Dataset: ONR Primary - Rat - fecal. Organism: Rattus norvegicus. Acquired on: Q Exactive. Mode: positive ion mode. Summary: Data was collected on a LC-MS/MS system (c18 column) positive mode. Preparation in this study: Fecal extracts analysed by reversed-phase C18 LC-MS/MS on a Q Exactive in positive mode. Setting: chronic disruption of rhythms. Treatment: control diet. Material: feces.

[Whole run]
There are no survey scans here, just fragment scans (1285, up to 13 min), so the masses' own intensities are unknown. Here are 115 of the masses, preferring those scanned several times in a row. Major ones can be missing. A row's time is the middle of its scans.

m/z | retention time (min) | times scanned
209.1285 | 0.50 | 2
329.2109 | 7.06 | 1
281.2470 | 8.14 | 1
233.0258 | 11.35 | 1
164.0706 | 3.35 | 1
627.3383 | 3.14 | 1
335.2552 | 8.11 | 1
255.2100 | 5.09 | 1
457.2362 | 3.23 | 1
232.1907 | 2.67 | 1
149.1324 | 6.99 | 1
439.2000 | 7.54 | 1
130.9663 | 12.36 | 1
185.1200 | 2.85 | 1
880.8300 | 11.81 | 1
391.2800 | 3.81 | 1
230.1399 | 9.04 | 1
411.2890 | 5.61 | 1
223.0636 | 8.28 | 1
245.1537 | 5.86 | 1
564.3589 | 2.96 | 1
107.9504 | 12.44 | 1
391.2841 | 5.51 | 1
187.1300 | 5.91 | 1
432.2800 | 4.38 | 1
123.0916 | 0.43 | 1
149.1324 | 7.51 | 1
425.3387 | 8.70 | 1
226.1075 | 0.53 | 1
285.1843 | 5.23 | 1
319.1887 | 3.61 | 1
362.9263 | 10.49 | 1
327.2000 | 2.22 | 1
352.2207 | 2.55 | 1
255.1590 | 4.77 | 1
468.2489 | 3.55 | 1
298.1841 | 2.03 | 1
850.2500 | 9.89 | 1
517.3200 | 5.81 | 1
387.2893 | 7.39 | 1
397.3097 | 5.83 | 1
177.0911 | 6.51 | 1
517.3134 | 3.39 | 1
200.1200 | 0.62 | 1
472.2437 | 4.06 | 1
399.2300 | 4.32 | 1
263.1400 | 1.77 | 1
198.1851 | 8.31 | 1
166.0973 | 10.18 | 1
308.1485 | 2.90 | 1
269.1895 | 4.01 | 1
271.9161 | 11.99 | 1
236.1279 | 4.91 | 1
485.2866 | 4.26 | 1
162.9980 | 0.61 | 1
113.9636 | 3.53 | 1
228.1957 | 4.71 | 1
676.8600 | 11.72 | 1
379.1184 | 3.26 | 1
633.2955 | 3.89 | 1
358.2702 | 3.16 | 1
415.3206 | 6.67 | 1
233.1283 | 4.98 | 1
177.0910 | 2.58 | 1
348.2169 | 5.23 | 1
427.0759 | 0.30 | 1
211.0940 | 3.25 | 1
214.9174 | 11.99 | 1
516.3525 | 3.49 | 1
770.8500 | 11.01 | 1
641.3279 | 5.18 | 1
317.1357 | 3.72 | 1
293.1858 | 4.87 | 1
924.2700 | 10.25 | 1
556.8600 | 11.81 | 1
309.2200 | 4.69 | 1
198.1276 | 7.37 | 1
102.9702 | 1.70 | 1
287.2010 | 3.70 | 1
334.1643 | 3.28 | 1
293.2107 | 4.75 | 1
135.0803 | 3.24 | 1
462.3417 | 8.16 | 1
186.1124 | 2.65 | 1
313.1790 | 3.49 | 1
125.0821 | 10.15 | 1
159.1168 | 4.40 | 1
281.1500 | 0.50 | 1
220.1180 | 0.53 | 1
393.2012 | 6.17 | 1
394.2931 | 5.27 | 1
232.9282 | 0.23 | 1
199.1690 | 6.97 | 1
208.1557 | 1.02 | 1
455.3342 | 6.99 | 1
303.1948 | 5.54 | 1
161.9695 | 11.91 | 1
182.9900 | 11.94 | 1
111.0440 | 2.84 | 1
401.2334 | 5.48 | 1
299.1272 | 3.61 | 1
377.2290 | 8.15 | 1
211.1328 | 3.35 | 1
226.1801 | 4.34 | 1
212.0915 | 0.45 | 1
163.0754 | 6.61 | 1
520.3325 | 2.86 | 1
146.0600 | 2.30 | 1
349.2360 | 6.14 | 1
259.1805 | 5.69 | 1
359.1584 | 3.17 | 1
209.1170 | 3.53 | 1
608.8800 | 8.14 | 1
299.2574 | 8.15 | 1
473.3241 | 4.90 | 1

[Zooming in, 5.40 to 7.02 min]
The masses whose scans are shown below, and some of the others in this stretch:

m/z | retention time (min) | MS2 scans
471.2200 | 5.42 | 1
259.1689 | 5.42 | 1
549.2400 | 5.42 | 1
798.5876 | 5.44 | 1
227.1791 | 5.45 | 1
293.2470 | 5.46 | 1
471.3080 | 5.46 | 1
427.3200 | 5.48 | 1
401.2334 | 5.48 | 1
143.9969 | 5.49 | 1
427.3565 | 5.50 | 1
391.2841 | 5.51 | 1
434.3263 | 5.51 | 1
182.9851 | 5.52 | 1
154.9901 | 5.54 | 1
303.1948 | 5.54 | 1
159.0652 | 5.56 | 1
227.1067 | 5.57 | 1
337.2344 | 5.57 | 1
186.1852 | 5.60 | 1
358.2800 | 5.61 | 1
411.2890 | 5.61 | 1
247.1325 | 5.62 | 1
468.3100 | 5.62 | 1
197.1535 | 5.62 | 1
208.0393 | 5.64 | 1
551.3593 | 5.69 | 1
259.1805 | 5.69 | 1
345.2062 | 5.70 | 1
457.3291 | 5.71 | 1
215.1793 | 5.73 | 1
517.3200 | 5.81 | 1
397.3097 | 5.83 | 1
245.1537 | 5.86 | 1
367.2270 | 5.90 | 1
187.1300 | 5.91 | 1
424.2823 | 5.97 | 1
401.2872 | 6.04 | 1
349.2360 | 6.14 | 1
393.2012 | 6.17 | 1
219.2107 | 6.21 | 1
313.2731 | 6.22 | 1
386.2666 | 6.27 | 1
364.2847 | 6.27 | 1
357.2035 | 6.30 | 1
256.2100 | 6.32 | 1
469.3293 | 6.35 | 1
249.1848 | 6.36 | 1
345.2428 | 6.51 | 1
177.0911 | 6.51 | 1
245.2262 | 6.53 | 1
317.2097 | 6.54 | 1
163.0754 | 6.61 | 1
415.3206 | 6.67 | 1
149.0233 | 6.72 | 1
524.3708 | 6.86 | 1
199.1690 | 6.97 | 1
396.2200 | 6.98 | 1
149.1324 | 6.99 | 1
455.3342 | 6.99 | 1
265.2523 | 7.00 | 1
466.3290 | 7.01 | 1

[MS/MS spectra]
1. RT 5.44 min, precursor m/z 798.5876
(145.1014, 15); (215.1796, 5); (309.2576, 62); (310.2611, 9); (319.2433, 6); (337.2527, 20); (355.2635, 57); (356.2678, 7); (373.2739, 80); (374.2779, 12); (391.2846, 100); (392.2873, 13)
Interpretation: [2M+NH4]+ of C24H38O4; probably 12-Ketolithocholic acid, CC(CCC(=O)O)C1CCC2C3CCC4CC(O)CCC4(C)C3CC(=O)C12C or a near isomer. Confidence 0.76. Likely class: Steroids and steroid derivatives. This ion alone may not settle the call.
Peak assignments:
  391.2846 = C24H39O4+
  373.2739 = C24H37O3+
  355.2635 = C24H35O2+
  337.2527 = C24H33O+
  319.2433 = C24H31+
  309.2576 = C23H33+
  215.1796 = C16H23+
  145.1014 = C11H13+

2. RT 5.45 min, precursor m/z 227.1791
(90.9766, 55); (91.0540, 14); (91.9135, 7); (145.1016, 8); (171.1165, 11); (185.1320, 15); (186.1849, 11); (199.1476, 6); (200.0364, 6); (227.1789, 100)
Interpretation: The ion is C17H23+. A better scan would help confirm this.

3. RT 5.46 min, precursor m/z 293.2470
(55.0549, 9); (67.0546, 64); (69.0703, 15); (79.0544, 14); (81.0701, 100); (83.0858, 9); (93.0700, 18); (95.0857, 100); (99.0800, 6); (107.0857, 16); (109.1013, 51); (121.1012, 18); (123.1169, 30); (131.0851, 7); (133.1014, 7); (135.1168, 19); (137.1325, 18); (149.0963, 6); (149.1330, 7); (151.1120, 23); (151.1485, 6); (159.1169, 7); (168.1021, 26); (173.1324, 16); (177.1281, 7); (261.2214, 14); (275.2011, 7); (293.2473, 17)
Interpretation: A weak lead: FA 18:3 methyl ester, C19H32O2, [M+H]+. Confidence 0.58.
Peak assignments:
  293.2473 = precursor
  261.2214 = C18H29O+ (loss of CH4O)
  177.1281 = C12H17O+
  159.1169 = C12H15+
  151.1485 = C11H19+
  151.1120 = C10H15O+
  149.1330 = C11H17+
  149.0963 = C10H13O+
  137.1325 = C10H17+
  135.1168 = C10H15+
  133.1014 = C10H13+
  131.0851 = C10H11+
  123.1169 = C9H15+
  121.1012 = C9H13+
  109.1013 = C8H13+
  107.0857 = C8H11+
  99.0800 = C6H11O+
  95.0857 = C7H11+
  93.0700 = C7H9+
  83.0858 = C6H11+
  81.0701 = C6H9+
  79.0544 = C6H7+
  69.0703 = C5H9+
  67.0546 = C5H7+
  55.0549 = C4H7+

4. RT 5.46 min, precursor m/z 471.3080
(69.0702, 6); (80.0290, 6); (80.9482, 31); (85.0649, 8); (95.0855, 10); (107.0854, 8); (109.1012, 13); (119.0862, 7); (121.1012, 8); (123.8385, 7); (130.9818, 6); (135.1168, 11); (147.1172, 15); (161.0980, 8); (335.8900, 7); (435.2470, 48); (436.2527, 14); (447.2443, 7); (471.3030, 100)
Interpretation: By mass alone: 147.1172 C11H15+, 135.1168 C10H15+, 121.1012 C9H13+, 119.0862 C9H11+, 109.1012 C8H13+, 107.0854 C8H11+, 95.0855 C7H11+, 85.0649 C5H9O+, 69.0702 C5H9+.

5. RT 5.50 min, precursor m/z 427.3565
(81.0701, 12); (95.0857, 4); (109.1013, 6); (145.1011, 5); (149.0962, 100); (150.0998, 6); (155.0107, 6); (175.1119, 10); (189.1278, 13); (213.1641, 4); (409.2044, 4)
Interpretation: Likely formula C29H46O2 ([M+H]+, ion C29H47O2+). Confidence 0.83. Likely class: Prenol lipids.
Candidates for C29H46O2 [M+H]+, with the chance of each:
  CC(C)=CCCC(C)=CCCC(C)CCCC1(C)CCc2c(C)c(O)c(C)c(C)c2O1 0.14
  CC(=CCCC1(C)CCc2c(C)cc(C)c(C)c2O1)CCC=C(C)CCCC(C)CO (in silico) 0.09
  other 0.77
Peak assignments:
  213.1641 = C16H21+
  189.1278 = C13H17O+
  175.1119 = C12H15O+
  149.0962 = C10H13O+
  145.1011 = C11H13+
  109.1013 = C8H13+
  95.0857 = C7H11+
  81.0701 = C6H9+

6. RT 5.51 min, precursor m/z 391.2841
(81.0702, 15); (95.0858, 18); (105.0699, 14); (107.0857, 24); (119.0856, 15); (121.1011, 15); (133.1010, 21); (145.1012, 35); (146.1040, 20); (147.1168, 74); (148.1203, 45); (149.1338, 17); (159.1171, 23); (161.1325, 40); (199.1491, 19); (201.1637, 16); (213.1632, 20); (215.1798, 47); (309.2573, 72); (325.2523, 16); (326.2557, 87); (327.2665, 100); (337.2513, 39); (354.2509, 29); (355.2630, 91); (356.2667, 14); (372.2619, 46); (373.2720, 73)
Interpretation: Appears at about the same time as scan 1, and together they fit one molecule, C24H38O4, as [2M+NH4]+ there and [M+H]+ here. Tentatively 12-Ketolithocholic acid, CC(CCC(=O)O)C1CCC2C3CCC4CC(O)CCC4(C)C3CC(=O)C12C (C24H38O4, [M+H]+). Confidence 0.57. Likely class: Steroids and steroid derivatives.
Candidates for C24H38O4 [M+H]+, with the chance of each:
  12-Ketolithocholic acid, CC(CCC(=O)O)C1CCC2C3CCC4CC(O)CCC4(C)C3CC(=O)C12C 0.57
  3a,7k-chenodeoxy-cholic-acid, CC(CCC(=O)O)C1CCC2C3C(=O)CC4CC(O)CCC4(C)C3CCC12C 0.04
  3beta-Hydroxy-11-oxo-5beta-cholan-24-oic Acid, CC(CCC(=O)O)C1CCC2C3CCC4CC(O)CCC4(C)C3C(=O)CC12C 0.04
  7beta-Hydroxy-12-oxo-5beta-cholan-24-oic Acid, CC(CCC(=O)O)C1CCC2C3C(O)CC4CCCCC4(C)C3CC(=O)C12C 0.03
  other 0.32
Peak assignments:
  355.2630 = C24H35O2+ (loss of 2 H2O)
  325.2523 = C23H33O+
  309.2573 = C23H33+
  215.1798 = C16H23+
  213.1632 = C16H21+
  201.1637 = C15H21+
  199.1491 = C15H19+
  161.1325 = C12H17+
  159.1171 = C12H15+
  147.1168 = C11H15+
  145.1012 = C11H13+
  133.1010 = C10H13+
  121.1011 = C9H13+
  119.0856 = C9H11+
  107.0857 = C8H11+
  105.0699 = C8H9+
  95.0858 = C7H11+
  81.0702 = C6H9+

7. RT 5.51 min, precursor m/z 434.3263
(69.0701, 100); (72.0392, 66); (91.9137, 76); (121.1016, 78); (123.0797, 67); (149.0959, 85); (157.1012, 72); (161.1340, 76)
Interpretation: Likely formula C26H40O4 ([M+NH4]+, ion C26H44NO4+). Confidence 0.70.
Peak assignments:
  157.1012 = C12H13+
  149.0959 = C10H13O+
  123.0797 = C8H11O+
  121.1016 = C9H13+
  69.0701 = C5H9+

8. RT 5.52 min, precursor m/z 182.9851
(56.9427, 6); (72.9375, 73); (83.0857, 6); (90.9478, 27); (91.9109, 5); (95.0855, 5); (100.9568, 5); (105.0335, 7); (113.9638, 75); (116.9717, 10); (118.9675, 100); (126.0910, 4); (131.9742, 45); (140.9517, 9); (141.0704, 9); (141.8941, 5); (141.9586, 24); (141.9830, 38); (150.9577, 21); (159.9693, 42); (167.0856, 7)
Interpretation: Reads as inorganic or metal-containing ion. Confidence 0.80.

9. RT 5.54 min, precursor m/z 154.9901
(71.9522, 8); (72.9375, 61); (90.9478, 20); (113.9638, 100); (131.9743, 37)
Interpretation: Reads as inorganic or metal-containing ion. Confidence 0.80.

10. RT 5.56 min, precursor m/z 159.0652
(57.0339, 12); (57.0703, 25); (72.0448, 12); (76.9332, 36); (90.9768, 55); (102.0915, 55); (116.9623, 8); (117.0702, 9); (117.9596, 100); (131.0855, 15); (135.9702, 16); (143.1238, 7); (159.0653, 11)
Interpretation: Reads as inorganic or metal-containing ion. A better scan would help confirm this. Confidence 0.78.

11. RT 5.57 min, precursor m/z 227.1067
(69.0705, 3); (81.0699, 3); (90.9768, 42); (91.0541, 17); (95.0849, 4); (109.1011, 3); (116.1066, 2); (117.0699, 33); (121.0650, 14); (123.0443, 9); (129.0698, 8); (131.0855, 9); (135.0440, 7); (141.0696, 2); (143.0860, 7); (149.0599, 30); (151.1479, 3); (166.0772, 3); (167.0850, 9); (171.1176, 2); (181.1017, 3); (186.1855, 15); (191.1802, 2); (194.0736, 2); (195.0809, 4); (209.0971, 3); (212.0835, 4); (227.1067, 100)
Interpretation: The ion is C15H15O2+. Confidence 1.00.
Peak assignments:
  227.1067 = precursor
  209.0971 = C15H13O+ (loss of H2O)
  195.0809 = C14H11O+ (loss of CH4O)
  181.1017 = C14H13+ (loss of CH2O2)
  171.1176 = C13H15+ (loss of C2O2)
  167.0850 = C13H11+ (loss of C2H4O2)
  149.0599 = C9H9O2+ (loss of C6H6)
  143.0860 = C11H11+ (loss of C4H4O2)
  141.0696 = C11H9+ (loss of C4H6O2)
  135.0440 = C8H7O2+ (loss of C7H8)
  131.0855 = C10H11+ (loss of C5H4O2)
  129.0698 = C10H9+ (loss of C5H6O2)
  123.0443 = C7H7O2+
  121.0650 = C8H9O+
  117.0699 = C9H9+
  95.0849 = C7H11+
  91.0541 = C7H7+
  81.0699 = C6H9+
  69.0705 = C5H9+

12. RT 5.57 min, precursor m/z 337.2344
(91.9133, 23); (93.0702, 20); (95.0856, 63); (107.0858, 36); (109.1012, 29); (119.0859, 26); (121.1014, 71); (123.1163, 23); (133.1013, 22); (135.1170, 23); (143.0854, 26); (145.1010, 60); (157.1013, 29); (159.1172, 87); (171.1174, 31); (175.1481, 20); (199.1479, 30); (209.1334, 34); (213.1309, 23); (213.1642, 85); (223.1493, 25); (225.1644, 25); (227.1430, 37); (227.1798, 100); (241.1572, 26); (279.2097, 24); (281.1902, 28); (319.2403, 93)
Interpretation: By mass alone: 135.1170 C10H15+, 133.1013 C10H13+, 123.1163 C9H15+, 121.1014 C9H13+, 119.0859 C9H11+, 109.1012 C8H13+, 107.0858 C8H11+, 95.0856 C7H11+, 93.0702 C7H9+.

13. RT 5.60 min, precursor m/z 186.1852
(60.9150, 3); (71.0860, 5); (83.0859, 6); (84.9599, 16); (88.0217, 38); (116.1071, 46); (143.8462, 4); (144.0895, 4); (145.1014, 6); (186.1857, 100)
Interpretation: Likely formula C11H23NO ([M+H]+, ion C11H24NO+).

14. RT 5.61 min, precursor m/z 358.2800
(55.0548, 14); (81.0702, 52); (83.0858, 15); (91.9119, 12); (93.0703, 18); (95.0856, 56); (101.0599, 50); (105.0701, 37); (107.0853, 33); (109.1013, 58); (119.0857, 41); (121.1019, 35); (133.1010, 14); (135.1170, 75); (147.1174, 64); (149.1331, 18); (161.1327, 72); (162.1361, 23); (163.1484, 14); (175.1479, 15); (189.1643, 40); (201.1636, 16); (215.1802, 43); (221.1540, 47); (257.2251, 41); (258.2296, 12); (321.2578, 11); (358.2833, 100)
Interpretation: By mass alone: 149.1331 C11H17+, 147.1174 C11H15+, 135.1170 C10H15+, 133.1010 C10H13+, 121.1019 C9H13+, 119.0857 C9H11+, 109.1013 C8H13+, 107.0853 C8H11+, 105.0701 C8H9+, 101.0599 C5H9O2+, 95.0856 C7H11+, 93.0703 C7H9+, 83.0858 C6H11+, 81.0702 C6H9+, 55.0548 C4H7+.

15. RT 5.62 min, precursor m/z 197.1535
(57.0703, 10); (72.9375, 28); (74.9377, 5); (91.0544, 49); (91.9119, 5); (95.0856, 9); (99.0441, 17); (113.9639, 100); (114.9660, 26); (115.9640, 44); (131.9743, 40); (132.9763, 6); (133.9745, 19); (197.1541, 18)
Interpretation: Reads as inorganic or metal-containing ion. Confidence 0.80.

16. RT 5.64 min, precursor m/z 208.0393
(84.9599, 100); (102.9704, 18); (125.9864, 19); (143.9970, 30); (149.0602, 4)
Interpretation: Probably not a sample metabolite as such: calcium adduct ion, CaC7H10N3O2+. Confidence 0.80.

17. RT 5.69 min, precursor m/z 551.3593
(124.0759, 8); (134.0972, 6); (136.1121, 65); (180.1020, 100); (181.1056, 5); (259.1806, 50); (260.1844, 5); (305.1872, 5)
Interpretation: By mass alone: 136.1121 C9H14N+, 134.0972 C9H12N+, 124.0759 C7H10NO+.

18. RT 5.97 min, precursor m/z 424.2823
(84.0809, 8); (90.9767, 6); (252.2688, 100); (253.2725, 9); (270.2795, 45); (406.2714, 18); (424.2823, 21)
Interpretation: Level 3: related to LPE O-16:1, with -CH2 (-14.0157 Da). (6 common, 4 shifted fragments) Ion C20H43NO6P+, neutral C20H42NO6P. Likely change: one CH2 fewer (demethylated form or lower homolog). The formula is firmer than the structure.
Peak assignments:
  424.2823 = precursor
  406.2714 = C20H41NO5P+ (loss of H2O)
  270.2795 = C17H36NO+
  252.2688 = C17H34N+
  84.0809 = C5H10N+

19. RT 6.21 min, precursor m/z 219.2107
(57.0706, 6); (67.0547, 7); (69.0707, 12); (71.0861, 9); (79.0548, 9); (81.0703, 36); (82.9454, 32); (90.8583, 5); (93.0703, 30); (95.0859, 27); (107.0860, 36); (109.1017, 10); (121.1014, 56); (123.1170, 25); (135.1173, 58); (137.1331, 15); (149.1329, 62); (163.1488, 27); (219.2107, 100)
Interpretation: The ion is C16H27+. Confidence 1.00.
Peak assignments:
  219.2107 = precursor
  163.1488 = C12H19+ (loss of C4H8)
  149.1329 = C11H17+ (loss of C5H10)
  137.1331 = C10H17+ (loss of C6H10)
  135.1173 = C10H15+ (loss of C6H12)
  123.1170 = C9H15+ (loss of C7H12)
  121.1014 = C9H13+ (loss of C7H14)
  109.1017 = C8H13+
  107.0860 = C8H11+
  95.0859 = C7H11+
  93.0703 = C7H9+
  81.0703 = C6H9+
  79.0548 = C6H7+
  71.0861 = C5H11+
  69.0707 = C5H9+
  67.0547 = C5H7+
  57.0706 = C4H9+

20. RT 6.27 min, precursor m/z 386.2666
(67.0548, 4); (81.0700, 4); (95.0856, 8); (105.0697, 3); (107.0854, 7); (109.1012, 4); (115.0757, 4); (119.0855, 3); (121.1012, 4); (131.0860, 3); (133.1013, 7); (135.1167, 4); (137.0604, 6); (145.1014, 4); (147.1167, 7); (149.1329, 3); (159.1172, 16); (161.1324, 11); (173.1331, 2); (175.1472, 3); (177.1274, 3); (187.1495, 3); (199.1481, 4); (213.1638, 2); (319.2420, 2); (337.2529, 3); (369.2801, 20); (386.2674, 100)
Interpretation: Likely formula C22H37NO3 ([M+Na]+, ion C22H37NNaO3+). Confidence 0.92. Likely class: Benzene and substituted derivatives. This ion alone may not settle the call.
Peak assignments:
  386.2674 = precursor
  213.1638 = C16H21+
  199.1481 = C15H19+
  177.1274 = C12H17O+
  173.1331 = C13H17+
  161.1324 = C12H17+
  159.1172 = C12H15+
  149.1329 = C11H17+
  147.1167 = C11H15+
  145.1014 = C11H13+
  137.0604 = C8H9O2+
  135.1167 = C10H15+
  133.1013 = C10H13+
  131.0860 = C10H11+
  121.1012 = C9H13+
  119.0855 = C9H11+
  115.0757 = C6H11O2+
  109.1012 = C8H13+
  107.0854 = C8H11+
  105.0697 = C8H9+
  95.0856 = C7H11+
  81.0700 = C6H9+
  67.0548 = C5H7+

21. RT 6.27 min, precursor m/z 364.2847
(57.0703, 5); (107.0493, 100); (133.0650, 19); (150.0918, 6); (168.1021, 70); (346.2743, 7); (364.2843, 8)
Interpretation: Appears at about the same time as scan 20, and the two masses fit one molecule, C22H37NO3, as [M+Na]+ there and [M+H]+ here. The ion is then C22H38NO3+.
Candidates for C22H37NO3 [M+H]+, with the chance of each:
  CCCCCCCCCCCCC(=O)NC(CO)Cc1ccc(O)cc1 (in silico) 0.23
  other 0.77
Peak assignments:
  364.2843 = precursor
  346.2743 = C22H36NO2+ (loss of H2O)
  168.1021 = C9H14NO2+
  150.0918 = C9H12NO+
  133.0650 = C9H9O+
  107.0493 = C7H7O+
  57.0703 = C4H9+

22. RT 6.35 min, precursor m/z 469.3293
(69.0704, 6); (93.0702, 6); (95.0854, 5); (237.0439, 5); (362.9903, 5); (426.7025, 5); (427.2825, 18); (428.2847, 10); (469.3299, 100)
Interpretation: The ion is C28H46NaO4+. This ion alone may not settle the call. Confidence 0.96.
Peak assignments:
  469.3299 = precursor
  427.2825 = C25H40NaO4+ (loss of C3H6)
  95.0854 = C7H11+
  93.0702 = C7H9+
  69.0704 = C5H9+

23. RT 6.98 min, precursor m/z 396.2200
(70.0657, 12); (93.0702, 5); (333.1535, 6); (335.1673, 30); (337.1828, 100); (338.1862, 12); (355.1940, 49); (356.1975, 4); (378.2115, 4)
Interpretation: The ion is best explained as C21H34NO4S+.
Peak assignments:
  378.2115 = C21H32NO3S+ (loss of H2O)
  355.1940 = C19H31O4S+ (loss of C2H3N)
  337.1828 = C19H29O3S+ (loss of C2H5NO)
  335.1673 = C19H27O3S+ (loss of C2H7NO)
  333.1535 = C19H25O3S+
  93.0702 = C7H9+
  70.0657 = C4H8N+

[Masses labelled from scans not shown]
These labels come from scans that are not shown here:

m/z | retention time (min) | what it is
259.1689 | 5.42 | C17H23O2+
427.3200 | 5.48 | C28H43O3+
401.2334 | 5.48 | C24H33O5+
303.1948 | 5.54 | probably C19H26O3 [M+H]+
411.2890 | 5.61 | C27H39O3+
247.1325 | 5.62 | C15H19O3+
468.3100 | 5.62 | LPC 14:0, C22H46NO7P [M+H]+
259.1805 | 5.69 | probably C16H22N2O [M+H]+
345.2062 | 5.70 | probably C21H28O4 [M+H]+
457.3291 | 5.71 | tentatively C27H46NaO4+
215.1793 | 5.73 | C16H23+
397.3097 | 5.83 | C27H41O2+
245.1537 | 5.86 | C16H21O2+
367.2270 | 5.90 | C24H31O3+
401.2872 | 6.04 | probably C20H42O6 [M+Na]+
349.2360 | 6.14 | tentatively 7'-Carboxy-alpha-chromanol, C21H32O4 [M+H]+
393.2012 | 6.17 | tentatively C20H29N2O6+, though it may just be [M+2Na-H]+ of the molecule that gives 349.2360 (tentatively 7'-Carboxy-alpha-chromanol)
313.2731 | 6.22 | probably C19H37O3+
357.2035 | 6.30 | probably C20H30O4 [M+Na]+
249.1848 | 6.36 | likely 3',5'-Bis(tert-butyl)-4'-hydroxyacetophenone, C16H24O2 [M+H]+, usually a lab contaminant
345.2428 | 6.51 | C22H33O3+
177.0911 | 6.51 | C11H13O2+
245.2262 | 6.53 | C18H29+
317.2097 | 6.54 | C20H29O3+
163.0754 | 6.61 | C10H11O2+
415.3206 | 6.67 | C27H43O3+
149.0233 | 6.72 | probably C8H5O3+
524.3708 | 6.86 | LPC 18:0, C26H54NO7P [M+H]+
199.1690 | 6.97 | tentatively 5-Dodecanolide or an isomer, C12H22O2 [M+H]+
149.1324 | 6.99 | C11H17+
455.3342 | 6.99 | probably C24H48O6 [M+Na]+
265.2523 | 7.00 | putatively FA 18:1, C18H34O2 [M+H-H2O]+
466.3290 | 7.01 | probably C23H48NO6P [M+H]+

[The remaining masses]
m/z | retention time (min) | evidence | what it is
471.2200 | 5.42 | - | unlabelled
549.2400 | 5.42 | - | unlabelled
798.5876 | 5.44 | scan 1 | likely 12-Ketolithocholic acid or an isomer, C24H38O4 [2M+NH4]+
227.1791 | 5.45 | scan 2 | probably C17H23+
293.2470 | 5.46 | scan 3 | tentatively FA 18:3 methyl ester, C19H32O2 [M+H]+
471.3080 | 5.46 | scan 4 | unlabelled
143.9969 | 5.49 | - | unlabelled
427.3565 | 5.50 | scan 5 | probably C29H46O2 [M+H]+
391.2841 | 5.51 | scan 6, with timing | probably [M+H]+ of the molecule that gives 798.5876 (likely 12-Ketolithocholic acid or an isomer)
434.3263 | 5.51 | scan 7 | probably C26H40O4 [M+NH4]+
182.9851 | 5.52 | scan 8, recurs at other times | probably an inorganic or metal-containing ion (perhaps background, or a peak's tail)
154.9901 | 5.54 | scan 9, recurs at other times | probably an inorganic or metal-containing ion (perhaps background, or a peak's tail)
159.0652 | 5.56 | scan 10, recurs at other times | probably an inorganic or metal-containing ion (perhaps background, or a peak's tail)
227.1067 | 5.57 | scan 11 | C15H15O2+
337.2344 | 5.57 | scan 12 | unlabelled
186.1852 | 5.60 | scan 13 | probably C11H23NO [M+H]+
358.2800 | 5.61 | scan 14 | unlabelled
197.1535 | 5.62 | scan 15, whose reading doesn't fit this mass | unlabelled
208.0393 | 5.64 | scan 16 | probably a calcium adduct ion
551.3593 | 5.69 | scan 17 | unlabelled
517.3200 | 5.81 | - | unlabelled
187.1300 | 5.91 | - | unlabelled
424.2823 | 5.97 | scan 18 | C20H43NO6P+
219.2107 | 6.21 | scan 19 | C16H27+
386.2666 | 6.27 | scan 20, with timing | probably [M+Na]+ of the molecule that gives 364.2847 (C22H37NO3)
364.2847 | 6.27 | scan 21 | probably C22H37NO3 [M+H]+
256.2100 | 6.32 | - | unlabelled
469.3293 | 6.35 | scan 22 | probably C28H46NaO4+
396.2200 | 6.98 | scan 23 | C21H34NO4S+

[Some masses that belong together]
- At 5.44 min, 2 masses probably come from one molecule, likely 12-Ketolithocholic acid or an isomer (C24H38O4): 798.5876 [2M+NH4]+ and 391.2841 [M+H]+.
- At 6.27 min, 2 masses probably come from one molecule, C22H37NO3: 364.2847 [M+H]+ and 386.2666 [M+Na]+.